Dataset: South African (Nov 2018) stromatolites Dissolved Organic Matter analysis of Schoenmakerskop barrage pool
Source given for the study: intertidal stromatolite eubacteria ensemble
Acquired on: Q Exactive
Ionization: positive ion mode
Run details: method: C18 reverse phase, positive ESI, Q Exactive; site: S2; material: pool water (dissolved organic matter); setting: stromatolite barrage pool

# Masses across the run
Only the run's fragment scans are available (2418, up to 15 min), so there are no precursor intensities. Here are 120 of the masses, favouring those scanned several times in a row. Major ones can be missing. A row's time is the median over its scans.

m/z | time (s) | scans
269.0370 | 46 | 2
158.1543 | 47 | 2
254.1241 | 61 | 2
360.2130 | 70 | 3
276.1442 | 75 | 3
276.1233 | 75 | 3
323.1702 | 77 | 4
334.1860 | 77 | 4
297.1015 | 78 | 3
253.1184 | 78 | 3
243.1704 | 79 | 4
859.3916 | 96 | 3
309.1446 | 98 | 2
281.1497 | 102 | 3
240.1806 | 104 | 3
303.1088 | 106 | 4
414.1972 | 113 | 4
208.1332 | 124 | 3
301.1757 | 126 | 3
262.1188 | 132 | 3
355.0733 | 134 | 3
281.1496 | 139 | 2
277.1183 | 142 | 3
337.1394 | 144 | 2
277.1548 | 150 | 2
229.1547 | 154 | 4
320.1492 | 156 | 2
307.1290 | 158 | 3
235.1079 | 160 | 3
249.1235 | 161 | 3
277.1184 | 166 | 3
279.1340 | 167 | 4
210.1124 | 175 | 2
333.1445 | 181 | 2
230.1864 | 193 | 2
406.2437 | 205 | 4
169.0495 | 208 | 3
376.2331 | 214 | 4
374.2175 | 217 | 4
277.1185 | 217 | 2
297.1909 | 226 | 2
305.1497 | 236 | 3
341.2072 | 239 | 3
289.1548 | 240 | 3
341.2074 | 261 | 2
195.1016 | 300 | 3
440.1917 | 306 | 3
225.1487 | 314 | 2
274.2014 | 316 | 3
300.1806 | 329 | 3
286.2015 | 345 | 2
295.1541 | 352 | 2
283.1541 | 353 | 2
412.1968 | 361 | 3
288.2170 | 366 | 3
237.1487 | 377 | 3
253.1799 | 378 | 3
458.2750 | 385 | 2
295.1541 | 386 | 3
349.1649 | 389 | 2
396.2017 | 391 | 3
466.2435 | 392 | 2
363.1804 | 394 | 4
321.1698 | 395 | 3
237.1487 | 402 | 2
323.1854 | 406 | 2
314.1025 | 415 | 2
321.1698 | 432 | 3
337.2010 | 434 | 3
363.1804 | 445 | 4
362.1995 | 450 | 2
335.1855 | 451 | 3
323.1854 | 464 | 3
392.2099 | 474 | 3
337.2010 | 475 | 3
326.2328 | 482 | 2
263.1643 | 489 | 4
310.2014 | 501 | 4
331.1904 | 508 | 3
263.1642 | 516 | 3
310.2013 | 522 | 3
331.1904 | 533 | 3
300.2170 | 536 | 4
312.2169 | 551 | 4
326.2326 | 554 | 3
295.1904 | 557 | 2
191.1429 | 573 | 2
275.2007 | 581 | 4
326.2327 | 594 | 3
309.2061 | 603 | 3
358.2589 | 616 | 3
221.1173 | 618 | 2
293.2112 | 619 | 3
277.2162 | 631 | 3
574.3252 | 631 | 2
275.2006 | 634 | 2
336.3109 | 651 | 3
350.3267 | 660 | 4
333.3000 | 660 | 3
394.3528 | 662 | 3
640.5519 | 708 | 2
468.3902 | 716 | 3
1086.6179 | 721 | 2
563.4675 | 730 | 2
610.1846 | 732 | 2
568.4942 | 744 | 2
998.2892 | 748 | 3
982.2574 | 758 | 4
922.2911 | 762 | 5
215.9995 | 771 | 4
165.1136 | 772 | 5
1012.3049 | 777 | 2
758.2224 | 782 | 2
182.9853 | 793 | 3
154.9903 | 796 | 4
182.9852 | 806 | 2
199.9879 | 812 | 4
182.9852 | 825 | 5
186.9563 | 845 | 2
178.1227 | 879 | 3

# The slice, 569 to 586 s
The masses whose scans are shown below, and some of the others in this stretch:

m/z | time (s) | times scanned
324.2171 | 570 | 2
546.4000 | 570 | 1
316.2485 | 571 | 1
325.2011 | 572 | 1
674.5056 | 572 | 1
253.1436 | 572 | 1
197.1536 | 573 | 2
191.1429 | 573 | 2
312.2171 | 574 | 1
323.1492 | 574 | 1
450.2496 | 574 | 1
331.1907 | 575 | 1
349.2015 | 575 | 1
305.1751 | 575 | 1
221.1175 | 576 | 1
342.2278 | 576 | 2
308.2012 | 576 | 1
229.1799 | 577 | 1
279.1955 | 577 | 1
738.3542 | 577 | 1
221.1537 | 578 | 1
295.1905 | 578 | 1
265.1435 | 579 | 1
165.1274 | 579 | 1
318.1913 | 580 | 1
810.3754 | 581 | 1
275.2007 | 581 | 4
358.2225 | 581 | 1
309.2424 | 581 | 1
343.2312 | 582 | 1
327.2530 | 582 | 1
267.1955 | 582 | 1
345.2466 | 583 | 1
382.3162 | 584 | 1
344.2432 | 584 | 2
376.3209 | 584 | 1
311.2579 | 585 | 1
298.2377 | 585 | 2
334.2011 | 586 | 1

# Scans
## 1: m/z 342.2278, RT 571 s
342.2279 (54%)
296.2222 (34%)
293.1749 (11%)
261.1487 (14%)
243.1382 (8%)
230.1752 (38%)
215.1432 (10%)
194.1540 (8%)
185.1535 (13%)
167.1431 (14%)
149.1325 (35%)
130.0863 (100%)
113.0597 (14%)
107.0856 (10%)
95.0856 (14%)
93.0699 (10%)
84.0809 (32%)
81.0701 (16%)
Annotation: Likely formula C18H31NO5 ([M+H]+, ion C18H32NO5+). Confidence 0.94.
Peaks: m/z 342.2279 C18H32NO5+ precursor; m/z 296.2222 C17H30NO3+; m/z 293.1749 C17H25O4+; m/z 261.1487 C16H21O3+; m/z 243.1382 C16H19O2+; m/z 230.1752 C12H24NO3+; m/z 215.1432 C15H19O+; m/z 194.1540 C12H20NO+; m/z 185.1535 C11H21O2+; m/z 167.1431 C11H19O+; m/z 149.1325 C11H17+; m/z 130.0863 C6H12NO2+; m/z 113.0597 C6H9O2+; m/z 107.0856 C8H11+; m/z 95.0856 C7H11+; m/z 93.0699 C7H9+; m/z 84.0809 C5H10N+; m/z 81.0701 C6H9+

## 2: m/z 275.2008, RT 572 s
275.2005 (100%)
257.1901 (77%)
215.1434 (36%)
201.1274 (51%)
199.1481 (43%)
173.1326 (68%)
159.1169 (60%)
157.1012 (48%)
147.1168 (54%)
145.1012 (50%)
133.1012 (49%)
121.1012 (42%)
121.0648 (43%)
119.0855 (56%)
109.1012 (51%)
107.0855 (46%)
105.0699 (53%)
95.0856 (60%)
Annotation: Composition C18H27O2+; not identified further. Confidence 1.00.
Peaks: m/z 275.2005 C18H27O2+ precursor; m/z 257.1901 C18H25O+; m/z 215.1434 C15H19O+; m/z 201.1274 C14H17O+; m/z 199.1481 C15H19+; m/z 173.1326 C13H17+; m/z 159.1169 C12H15+; m/z 157.1012 C12H13+; m/z 147.1168 C11H15+; m/z 145.1012 C11H13+; m/z 133.1012 C10H13+; m/z 121.0648 C8H9O+; m/z 119.0855 C9H11+; m/z 109.1012 C8H13+; m/z 107.0855 C8H11+; m/z 105.0699 C8H9+; m/z 95.0856 C7H11+

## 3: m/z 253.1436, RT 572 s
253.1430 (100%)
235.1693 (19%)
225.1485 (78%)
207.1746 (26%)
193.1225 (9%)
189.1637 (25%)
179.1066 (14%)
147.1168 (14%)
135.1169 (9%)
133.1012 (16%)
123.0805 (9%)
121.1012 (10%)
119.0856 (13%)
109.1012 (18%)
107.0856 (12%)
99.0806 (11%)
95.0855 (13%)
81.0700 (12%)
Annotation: Composition C14H21O4+; not identified further. Confidence 0.93.
Peaks: m/z 253.1430 C14H21O4+ precursor; m/z 225.1485 C13H21O3+; m/z 193.1225 C12H17O2+; m/z 179.1066 C11H15O2+; m/z 147.1168 C11H15+; m/z 135.1169 C10H15+; m/z 133.1012 C10H13+; m/z 123.0805 C8H11O+; m/z 119.0856 C9H11+; m/z 109.1012 C8H13+; m/z 107.0856 C8H11+; m/z 99.0806 C6H11O+; m/z 95.0855 C7H11+; m/z 81.0700 C6H9+

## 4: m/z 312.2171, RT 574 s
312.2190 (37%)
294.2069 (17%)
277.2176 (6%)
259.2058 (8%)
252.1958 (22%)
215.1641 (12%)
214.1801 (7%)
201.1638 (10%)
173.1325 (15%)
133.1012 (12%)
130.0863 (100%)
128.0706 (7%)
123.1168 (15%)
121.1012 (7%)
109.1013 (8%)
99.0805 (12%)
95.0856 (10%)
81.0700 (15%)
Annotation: Composition C17H30NO4+; not identified further. Confidence 0.99.
Peaks: m/z 312.2190 C17H30NO4+ precursor; m/z 294.2069 C17H28NO3+; m/z 252.1958 C15H26NO2+; m/z 215.1641 C12H23O3+; m/z 214.1801 C12H24NO2+; m/z 201.1638 C15H21+; m/z 133.1012 C10H13+; m/z 130.0863 C6H12NO2+; m/z 128.0706 C6H10NO2+; m/z 123.1168 C9H15+; m/z 109.1013 C8H13+; m/z 99.0805 C6H11O+; m/z 95.0856 C7H11+; m/z 81.0700 C6H9+

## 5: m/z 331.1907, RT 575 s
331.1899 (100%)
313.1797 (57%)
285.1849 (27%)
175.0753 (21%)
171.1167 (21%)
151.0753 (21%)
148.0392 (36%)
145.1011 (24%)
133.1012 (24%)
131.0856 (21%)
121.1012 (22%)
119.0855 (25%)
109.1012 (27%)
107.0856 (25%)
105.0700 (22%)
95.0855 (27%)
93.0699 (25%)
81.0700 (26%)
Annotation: Composition C20H27O4+; not identified further. Confidence 0.99.
Peaks: m/z 331.1899 C20H27O4+ precursor; m/z 313.1797 C20H25O3+; m/z 285.1849 C19H25O2+; m/z 175.0753 C11H11O2+; m/z 171.1167 C13H15+; m/z 151.0753 C9H11O2+; m/z 145.1011 C11H13+; m/z 133.1012 C10H13+; m/z 131.0856 C10H11+; m/z 119.0855 C9H11+; m/z 109.1012 C8H13+; m/z 107.0856 C8H11+; m/z 105.0700 C8H9+; m/z 95.0855 C7H11+; m/z 93.0699 C7H9+; m/z 81.0700 C6H9+

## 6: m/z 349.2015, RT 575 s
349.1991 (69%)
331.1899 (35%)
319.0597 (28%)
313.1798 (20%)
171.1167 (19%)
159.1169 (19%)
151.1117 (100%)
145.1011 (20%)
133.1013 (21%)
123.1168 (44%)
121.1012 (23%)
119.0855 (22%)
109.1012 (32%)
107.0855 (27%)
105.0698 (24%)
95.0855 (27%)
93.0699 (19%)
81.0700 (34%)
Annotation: Composition C20H29O5+; not identified further. Confidence 1.00.
Peaks: m/z 349.1991 C20H29O5+ precursor; m/z 331.1899 C20H27O4+; m/z 313.1798 C20H25O3+; m/z 171.1167 C13H15+; m/z 159.1169 C12H15+; m/z 151.1117 C10H15O+; m/z 145.1011 C11H13+; m/z 133.1013 C10H13+; m/z 123.1168 C9H15+; m/z 119.0855 C9H11+; m/z 109.1012 C8H13+; m/z 107.0855 C8H11+; m/z 105.0698 C8H9+; m/z 95.0855 C7H11+; m/z 93.0699 C7H9+; m/z 81.0700 C6H9+

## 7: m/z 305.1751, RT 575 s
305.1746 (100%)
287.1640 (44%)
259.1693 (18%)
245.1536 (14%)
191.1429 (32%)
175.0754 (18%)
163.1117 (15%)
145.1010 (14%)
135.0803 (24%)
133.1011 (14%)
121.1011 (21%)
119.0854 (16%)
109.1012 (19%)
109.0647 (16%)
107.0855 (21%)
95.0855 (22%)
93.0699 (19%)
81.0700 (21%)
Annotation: Composition C18H25O4+; not identified further. Confidence 0.98.
Peaks: m/z 305.1746 C18H25O4+ precursor; m/z 287.1640 C18H23O3+; m/z 259.1693 C17H23O2+; m/z 245.1536 C16H21O2+; m/z 191.1429 C13H19O+; m/z 175.0754 C11H11O2+; m/z 163.1117 C11H15O+; m/z 145.1010 C11H13+; m/z 135.0803 C9H11O+; m/z 133.1011 C10H13+; m/z 119.0854 C9H11+; m/z 109.1012 C8H13+; m/z 109.0647 C7H9O+; m/z 107.0855 C8H11+; m/z 95.0855 C7H11+; m/z 93.0699 C7H9+; m/z 81.0700 C6H9+

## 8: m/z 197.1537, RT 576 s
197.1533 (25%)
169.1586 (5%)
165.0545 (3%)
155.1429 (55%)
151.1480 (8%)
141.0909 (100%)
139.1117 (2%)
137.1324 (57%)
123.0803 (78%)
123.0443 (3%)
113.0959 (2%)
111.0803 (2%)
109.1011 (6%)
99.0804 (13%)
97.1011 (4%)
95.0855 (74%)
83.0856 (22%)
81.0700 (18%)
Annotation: Composition C12H21O2+; not identified further. Confidence 1.00.
Peaks: m/z 197.1533 C12H21O2+ precursor; m/z 169.1586 C11H21O+; m/z 155.1429 C10H19O+; m/z 151.1480 C11H19+; m/z 141.0909 C8H13O2+; m/z 137.1324 C10H17+; m/z 123.0803 C8H11O+; m/z 109.1011 C8H13+; m/z 99.0804 C6H11O+; m/z 95.0855 C7H11+; m/z 83.0856 C6H11+; m/z 81.0700 C6H9+

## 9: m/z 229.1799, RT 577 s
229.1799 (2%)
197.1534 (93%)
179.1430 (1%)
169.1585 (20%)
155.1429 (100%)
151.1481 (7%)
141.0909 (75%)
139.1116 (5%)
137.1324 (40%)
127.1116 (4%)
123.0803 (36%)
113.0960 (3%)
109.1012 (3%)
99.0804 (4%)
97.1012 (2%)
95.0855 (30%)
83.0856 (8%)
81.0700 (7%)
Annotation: Likely formula C13H24O3 ([M+H]+, ion C13H25O3+). Confidence 0.99.
Peaks: m/z 229.1799 C13H25O3+ precursor; m/z 197.1534 C12H21O2+; m/z 169.1585 C11H21O+; m/z 155.1429 C10H19O+; m/z 151.1481 C11H19+; m/z 141.0909 C8H13O2+; m/z 139.1116 C9H15O+; m/z 137.1324 C10H17+; m/z 123.0803 C8H11O+; m/z 99.0804 C6H11O+; m/z 95.0855 C7H11+; m/z 83.0856 C6H11+; m/z 81.0700 C6H9+

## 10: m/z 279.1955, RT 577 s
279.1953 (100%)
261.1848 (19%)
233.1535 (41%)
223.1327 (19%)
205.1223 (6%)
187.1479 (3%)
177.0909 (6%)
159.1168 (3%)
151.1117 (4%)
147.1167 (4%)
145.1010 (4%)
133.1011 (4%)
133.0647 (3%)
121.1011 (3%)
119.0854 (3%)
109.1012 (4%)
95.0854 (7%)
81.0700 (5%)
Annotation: Composition C17H27O3+; not identified further. Confidence 0.99.
Peaks: m/z 279.1953 C17H27O3+ precursor; m/z 261.1848 C17H25O2+; m/z 233.1535 C15H21O2+; m/z 223.1327 C13H19O3+; m/z 205.1223 C13H17O2+; m/z 187.1479 C14H19+; m/z 177.0909 C11H13O2+; m/z 159.1168 C12H15+; m/z 151.1117 C10H15O+; m/z 147.1167 C11H15+; m/z 145.1010 C11H13+; m/z 133.1011 C10H13+; m/z 133.0647 C9H9O+; m/z 119.0854 C9H11+; m/z 109.1012 C8H13+; m/z 95.0854 C7H11+; m/z 81.0700 C6H9+

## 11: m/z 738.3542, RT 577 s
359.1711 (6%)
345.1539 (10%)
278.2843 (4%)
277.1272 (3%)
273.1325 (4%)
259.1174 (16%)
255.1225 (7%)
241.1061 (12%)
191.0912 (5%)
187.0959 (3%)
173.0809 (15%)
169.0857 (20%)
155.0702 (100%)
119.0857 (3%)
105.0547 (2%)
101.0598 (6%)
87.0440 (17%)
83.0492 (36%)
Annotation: Likely formula C33H52O17 ([M+NH4]+, ion C33H56NO17+). Confidence 0.98. Class: Carboxylic acids and derivatives.
Peaks: m/z 345.1539 C16H25O8+; m/z 273.1325 C13H21O6+; m/z 259.1174 C12H19O6+; m/z 255.1225 C13H19O5+; m/z 241.1061 C12H17O5+; m/z 191.0912 C8H15O5+; m/z 173.0809 C8H13O4+; m/z 169.0857 C9H13O3+; m/z 155.0702 C8H11O3+; m/z 101.0598 C5H9O2+; m/z 87.0440 C4H7O2+; m/z 83.0492 C5H7O+

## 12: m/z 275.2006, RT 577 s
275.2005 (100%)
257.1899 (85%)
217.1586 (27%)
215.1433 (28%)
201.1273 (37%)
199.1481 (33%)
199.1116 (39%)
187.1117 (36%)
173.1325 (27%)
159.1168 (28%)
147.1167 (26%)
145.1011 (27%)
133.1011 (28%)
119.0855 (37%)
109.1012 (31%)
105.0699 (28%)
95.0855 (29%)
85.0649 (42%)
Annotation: Composition C18H27O2+; not identified further. Confidence 1.00.
Peaks: m/z 275.2005 C18H27O2+ precursor; m/z 257.1899 C18H25O+; m/z 217.1586 C15H21O+; m/z 215.1433 C15H19O+; m/z 201.1273 C14H17O+; m/z 199.1481 C15H19+; m/z 187.1117 C13H15O+; m/z 173.1325 C13H17+; m/z 159.1168 C12H15+; m/z 147.1167 C11H15+; m/z 145.1011 C11H13+; m/z 133.1011 C10H13+; m/z 119.0855 C9H11+; m/z 109.1012 C8H13+; m/z 105.0699 C8H9+; m/z 95.0855 C7H11+; m/z 85.0649 C5H9O+

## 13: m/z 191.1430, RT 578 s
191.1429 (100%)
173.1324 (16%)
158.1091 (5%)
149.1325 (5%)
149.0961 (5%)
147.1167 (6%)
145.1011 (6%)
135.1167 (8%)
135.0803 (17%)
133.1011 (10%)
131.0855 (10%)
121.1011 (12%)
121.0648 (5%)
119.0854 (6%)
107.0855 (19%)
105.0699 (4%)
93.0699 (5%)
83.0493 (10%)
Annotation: Composition C13H19O+; not identified further. Confidence 1.00.
Peaks: m/z 191.1429 C13H19O+ precursor; m/z 173.1324 C13H17+; m/z 158.1091 C12H14+•; m/z 149.1325 C11H17+; m/z 149.0961 C10H13O+; m/z 147.1167 C11H15+; m/z 145.1011 C11H13+; m/z 135.1167 C10H15+; m/z 135.0803 C9H11O+; m/z 133.1011 C10H13+; m/z 131.0855 C10H11+; m/z 121.0648 C8H9O+; m/z 119.0854 C9H11+; m/z 107.0855 C8H11+; m/z 105.0699 C8H9+; m/z 93.0699 C7H9+; m/z 83.0493 C5H7O+

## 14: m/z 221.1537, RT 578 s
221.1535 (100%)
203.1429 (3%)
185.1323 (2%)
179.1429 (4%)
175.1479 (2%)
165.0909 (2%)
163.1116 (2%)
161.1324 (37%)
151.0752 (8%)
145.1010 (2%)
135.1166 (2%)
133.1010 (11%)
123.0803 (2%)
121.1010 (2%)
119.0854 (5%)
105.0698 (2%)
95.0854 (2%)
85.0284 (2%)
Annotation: Composition C14H21O2+; not identified further. Confidence 1.00.
Peaks: m/z 221.1535 C14H21O2+ precursor; m/z 203.1429 C14H19O+; m/z 185.1323 C14H17+; m/z 179.1429 C12H19O+; m/z 175.1479 C13H19+; m/z 165.0909 C10H13O2+; m/z 163.1116 C11H15O+; m/z 161.1324 C12H17+; m/z 151.0752 C9H11O2+; m/z 145.1010 C11H13+; m/z 135.1166 C10H15+; m/z 133.1010 C10H13+; m/z 123.0803 C8H11O+; m/z 119.0854 C9H11+; m/z 105.0698 C8H9+; m/z 95.0854 C7H11+; m/z 85.0284 C4H5O2+

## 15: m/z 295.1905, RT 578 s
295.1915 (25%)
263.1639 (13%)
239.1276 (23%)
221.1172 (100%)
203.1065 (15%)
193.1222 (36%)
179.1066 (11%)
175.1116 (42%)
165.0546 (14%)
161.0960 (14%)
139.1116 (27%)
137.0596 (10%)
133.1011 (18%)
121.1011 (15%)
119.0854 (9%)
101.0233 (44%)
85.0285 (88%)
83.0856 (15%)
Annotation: Likely formula C17H26O4 ([M+H]+, ion C17H27O4+). Confidence 0.85.
Peaks: m/z 295.1915 C17H27O4+ precursor; m/z 263.1639 C16H23O3+; m/z 239.1276 C13H19O4+; m/z 221.1172 C13H17O3+; m/z 193.1222 C12H17O2+; m/z 179.1066 C11H15O2+; m/z 175.1116 C12H15O+; m/z 165.0546 C9H9O3+; m/z 161.0960 C11H13O+; m/z 139.1116 C9H15O+; m/z 137.0596 C8H9O2+; m/z 133.1011 C10H13+; m/z 119.0854 C9H11+; m/z 101.0233 C4H5O3+; m/z 85.0285 C4H5O2+; m/z 83.0856 C6H11+

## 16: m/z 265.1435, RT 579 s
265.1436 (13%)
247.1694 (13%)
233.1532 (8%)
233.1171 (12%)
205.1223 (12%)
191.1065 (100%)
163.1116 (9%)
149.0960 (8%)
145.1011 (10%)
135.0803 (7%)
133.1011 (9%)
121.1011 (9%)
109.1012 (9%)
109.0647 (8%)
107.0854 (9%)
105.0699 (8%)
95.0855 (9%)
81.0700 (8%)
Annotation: Likely formula C15H20O4 ([M+H]+, ion C15H21O4+). Confidence 0.86.
Peaks: m/z 265.1436 C15H21O4+ precursor; m/z 233.1171 C14H17O3+; m/z 205.1223 C13H17O2+; m/z 191.1065 C12H15O2+; m/z 163.1116 C11H15O+; m/z 149.0960 C10H13O+; m/z 145.1011 C11H13+; m/z 135.0803 C9H11O+; m/z 133.1011 C10H13+; m/z 109.1012 C8H13+; m/z 109.0647 C7H9O+; m/z 107.0854 C8H11+; m/z 105.0699 C8H9+; m/z 95.0855 C7H11+; m/z 81.0700 C6H9+

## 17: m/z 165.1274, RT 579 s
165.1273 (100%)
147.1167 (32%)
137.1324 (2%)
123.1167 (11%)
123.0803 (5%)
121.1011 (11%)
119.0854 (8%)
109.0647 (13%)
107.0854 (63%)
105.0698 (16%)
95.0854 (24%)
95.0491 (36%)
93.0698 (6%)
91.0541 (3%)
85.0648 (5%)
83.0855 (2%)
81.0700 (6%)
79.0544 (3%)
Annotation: Composition C11H17O+; not identified further. Confidence 1.00.
Peaks: m/z 165.1273 C11H17O+ precursor; m/z 147.1167 C11H15+; m/z 123.1167 C9H15+; m/z 123.0803 C8H11O+; m/z 119.0854 C9H11+; m/z 109.0647 C7H9O+; m/z 107.0854 C8H11+; m/z 105.0698 C8H9+; m/z 95.0854 C7H11+; m/z 95.0491 C6H7O+; m/z 93.0698 C7H9+; m/z 91.0541 C7H7+; m/z 85.0648 C5H9O+; m/z 81.0700 C6H9+; m/z 79.0544 C6H7+

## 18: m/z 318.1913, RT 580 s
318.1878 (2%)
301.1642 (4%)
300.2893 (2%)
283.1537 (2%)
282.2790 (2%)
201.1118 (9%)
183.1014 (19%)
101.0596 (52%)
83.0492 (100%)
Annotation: Composition C15H28NO6+; not identified further. Confidence 1.00.
Peaks: m/z 318.1878 C15H28NO6+ precursor; m/z 301.1642 C15H25O6+; m/z 201.1118 C10H17O4+; m/z 183.1014 C10H15O3+; m/z 101.0596 C5H9O2+; m/z 83.0492 C5H7O+

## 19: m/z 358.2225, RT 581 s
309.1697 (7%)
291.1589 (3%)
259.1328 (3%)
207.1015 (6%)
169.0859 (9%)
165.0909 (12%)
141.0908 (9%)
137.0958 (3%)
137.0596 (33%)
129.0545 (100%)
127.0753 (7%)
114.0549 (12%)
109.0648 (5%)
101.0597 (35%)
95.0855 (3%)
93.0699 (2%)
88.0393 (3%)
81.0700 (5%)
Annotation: Composition C18H32NO6+; not identified further. Confidence 0.95.
Peaks: m/z 309.1697 C17H25O5+; m/z 169.0859 C9H13O3+; m/z 165.0909 C10H13O2+; m/z 141.0908 C8H13O2+; m/z 137.0596 C8H9O2+; m/z 129.0545 C6H9O3+; m/z 127.0753 C7H11O2+; m/z 109.0648 C7H9O+; m/z 101.0597 C5H9O2+; m/z 81.0700 C6H9+

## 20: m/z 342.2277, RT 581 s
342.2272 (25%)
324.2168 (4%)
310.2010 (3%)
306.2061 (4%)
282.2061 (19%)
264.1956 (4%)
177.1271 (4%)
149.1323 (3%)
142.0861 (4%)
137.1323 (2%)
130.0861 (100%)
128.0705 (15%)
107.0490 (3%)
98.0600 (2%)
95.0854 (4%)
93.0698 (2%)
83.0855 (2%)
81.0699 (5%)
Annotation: Composition C18H32NO5+; not identified further. Confidence 0.99. Class: Carboxylic acids and derivatives.
Peaks: m/z 342.2272 C18H32NO5+ precursor; m/z 306.2061 C18H28NO3+; m/z 282.2061 C16H28NO3+; m/z 142.0861 C7H12NO2+; m/z 130.0861 C6H12NO2+; m/z 128.0705 C6H10NO2+; m/z 81.0699 C6H9+

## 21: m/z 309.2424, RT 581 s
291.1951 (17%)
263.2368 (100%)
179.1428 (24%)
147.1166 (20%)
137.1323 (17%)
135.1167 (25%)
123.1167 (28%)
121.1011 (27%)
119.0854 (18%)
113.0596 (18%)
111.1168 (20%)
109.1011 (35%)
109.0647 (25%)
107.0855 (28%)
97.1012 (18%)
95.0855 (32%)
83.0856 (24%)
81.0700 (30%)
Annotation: Composition C19H33O3+; not identified further. Confidence 1.00.
Peaks: m/z 263.2368 C18H31O+; m/z 179.1428 C12H19O+; m/z 147.1166 C11H15+; m/z 137.1323 C10H17+; m/z 135.1167 C10H15+; m/z 123.1167 C9H15+; m/z 119.0854 C9H11+; m/z 113.0596 C6H9O2+; m/z 111.1168 C8H15+; m/z 109.1011 C8H13+; m/z 109.0647 C7H9O+; m/z 107.0855 C8H11+; m/z 97.1012 C7H13+; m/z 95.0855 C7H11+; m/z 83.0856 C6H11+; m/z 81.0700 C6H9+

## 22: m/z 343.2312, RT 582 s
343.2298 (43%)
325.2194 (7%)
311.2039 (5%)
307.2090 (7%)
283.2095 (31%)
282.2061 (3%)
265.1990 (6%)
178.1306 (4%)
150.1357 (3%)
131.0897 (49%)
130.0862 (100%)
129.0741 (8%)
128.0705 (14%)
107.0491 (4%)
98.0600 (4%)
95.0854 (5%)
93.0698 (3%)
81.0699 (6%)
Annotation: Neutral losses: C2H4O2 to 283.2095. By mass alone: 130.0862 C6H12NO2+, 128.0705 C6H10NO2+, 95.0854 C7H11+, 81.0699 C6H9+. Formula: undetermined. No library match.

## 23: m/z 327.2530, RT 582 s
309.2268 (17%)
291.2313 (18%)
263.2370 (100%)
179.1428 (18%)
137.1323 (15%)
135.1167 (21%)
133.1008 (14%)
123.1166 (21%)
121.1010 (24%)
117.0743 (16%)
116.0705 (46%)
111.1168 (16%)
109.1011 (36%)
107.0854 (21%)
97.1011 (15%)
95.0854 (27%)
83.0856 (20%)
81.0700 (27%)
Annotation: Ion formula probably C19H35O4+. This ion alone may not settle the call. Confidence 0.90.
Peaks: m/z 291.2313 C19H31O2+; m/z 263.2370 C18H31O+; m/z 179.1428 C12H19O+; m/z 137.1323 C10H17+; m/z 135.1167 C10H15+; m/z 133.1008 C10H13+; m/z 123.1166 C9H15+; m/z 111.1168 C8H15+; m/z 109.1011 C8H13+; m/z 107.0854 C8H11+; m/z 97.1011 C7H13+; m/z 95.0854 C7H11+; m/z 83.0856 C6H11+; m/z 81.0700 C6H9+

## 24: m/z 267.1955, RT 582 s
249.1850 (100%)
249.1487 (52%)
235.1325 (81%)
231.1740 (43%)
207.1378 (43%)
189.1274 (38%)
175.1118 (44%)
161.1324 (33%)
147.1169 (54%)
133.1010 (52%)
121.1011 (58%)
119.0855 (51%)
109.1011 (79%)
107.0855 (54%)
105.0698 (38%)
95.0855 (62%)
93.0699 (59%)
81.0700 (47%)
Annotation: Composition C16H27O3+; not identified further. Confidence 1.00.
Peaks: m/z 249.1850 C16H25O2+; m/z 231.1740 C16H23O+; m/z 207.1378 C13H19O2+; m/z 189.1274 C13H17O+; m/z 161.1324 C12H17+; m/z 147.1169 C11H15+; m/z 133.1010 C10H13+; m/z 119.0855 C9H11+; m/z 109.1011 C8H13+; m/z 107.0855 C8H11+; m/z 105.0698 C8H9+; m/z 95.0855 C7H11+; m/z 93.0699 C7H9+; m/z 81.0700 C6H9+

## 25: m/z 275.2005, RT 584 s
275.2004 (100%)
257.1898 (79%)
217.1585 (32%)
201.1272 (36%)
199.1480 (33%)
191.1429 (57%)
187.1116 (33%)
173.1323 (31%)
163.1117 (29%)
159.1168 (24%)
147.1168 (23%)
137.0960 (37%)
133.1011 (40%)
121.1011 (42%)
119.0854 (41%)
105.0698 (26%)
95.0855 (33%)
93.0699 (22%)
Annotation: Composition C18H27O2+; not identified further. Confidence 1.00.
Peaks: m/z 275.2004 C18H27O2+ precursor; m/z 257.1898 C18H25O+; m/z 217.1585 C15H21O+; m/z 201.1272 C14H17O+; m/z 199.1480 C15H19+; m/z 191.1429 C13H19O+; m/z 187.1116 C13H15O+; m/z 173.1323 C13H17+; m/z 163.1117 C11H15O+; m/z 159.1168 C12H15+; m/z 147.1168 C11H15+; m/z 137.0960 C9H13O+; m/z 133.1011 C10H13+; m/z 119.0854 C9H11+; m/z 105.0698 C8H9+; m/z 95.0855 C7H11+; m/z 93.0699 C7H9+

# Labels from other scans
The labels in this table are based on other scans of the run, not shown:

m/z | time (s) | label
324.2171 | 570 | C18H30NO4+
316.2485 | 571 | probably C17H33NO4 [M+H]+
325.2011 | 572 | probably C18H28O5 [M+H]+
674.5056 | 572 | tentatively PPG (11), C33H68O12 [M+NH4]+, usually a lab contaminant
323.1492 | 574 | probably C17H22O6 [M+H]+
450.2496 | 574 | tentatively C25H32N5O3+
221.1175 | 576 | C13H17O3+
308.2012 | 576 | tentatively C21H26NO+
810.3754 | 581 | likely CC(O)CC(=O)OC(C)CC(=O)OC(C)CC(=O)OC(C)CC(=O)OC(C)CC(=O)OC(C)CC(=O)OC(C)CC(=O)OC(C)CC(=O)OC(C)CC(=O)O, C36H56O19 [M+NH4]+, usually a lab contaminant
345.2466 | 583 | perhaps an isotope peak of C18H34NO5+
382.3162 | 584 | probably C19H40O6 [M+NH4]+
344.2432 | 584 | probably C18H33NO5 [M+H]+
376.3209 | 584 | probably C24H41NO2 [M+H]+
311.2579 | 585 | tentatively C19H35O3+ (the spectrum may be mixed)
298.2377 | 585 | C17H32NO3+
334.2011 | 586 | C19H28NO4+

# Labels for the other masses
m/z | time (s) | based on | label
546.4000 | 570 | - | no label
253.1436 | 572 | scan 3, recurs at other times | C14H21O4+ (perhaps background, or a peak's tail)
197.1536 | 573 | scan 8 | C12H21O2+
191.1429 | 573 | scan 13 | C13H19O+
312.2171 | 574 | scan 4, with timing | probably [M+NH4]+ of the molecule that gives 295.1905 (C17H26O4)
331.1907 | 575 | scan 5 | C20H27O4+
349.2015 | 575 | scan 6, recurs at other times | C20H29O5+ (perhaps background, or a peak's tail)
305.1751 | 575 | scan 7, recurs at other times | C18H25O4+ (perhaps background, or a peak's tail)
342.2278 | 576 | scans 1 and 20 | probably C18H31NO5 [M+H]+
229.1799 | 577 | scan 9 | probably C13H24O3 [M+H]+
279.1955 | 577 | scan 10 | C17H27O3+
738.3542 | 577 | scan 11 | probably C33H52O17 [M+NH4]+
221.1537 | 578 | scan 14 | C14H21O2+
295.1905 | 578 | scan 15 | probably C17H26O4 [M+H]+
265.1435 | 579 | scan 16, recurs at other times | probably C15H20O4 [M+H]+ (perhaps background, or a peak's tail)
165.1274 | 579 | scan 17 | C11H17O+
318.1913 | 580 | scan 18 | C15H28NO6+
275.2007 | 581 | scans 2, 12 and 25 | C18H27O2+
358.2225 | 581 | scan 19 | C18H32NO6+
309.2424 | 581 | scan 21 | C19H33O3+
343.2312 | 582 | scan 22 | no label
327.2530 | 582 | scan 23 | tentatively C19H35O4+
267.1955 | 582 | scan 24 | C16H27O3+

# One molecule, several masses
- At 578 s, 2 masses probably come from one molecule, C17H26O4: 295.1905 [M+H]+ and 312.2171 [M+NH4]+.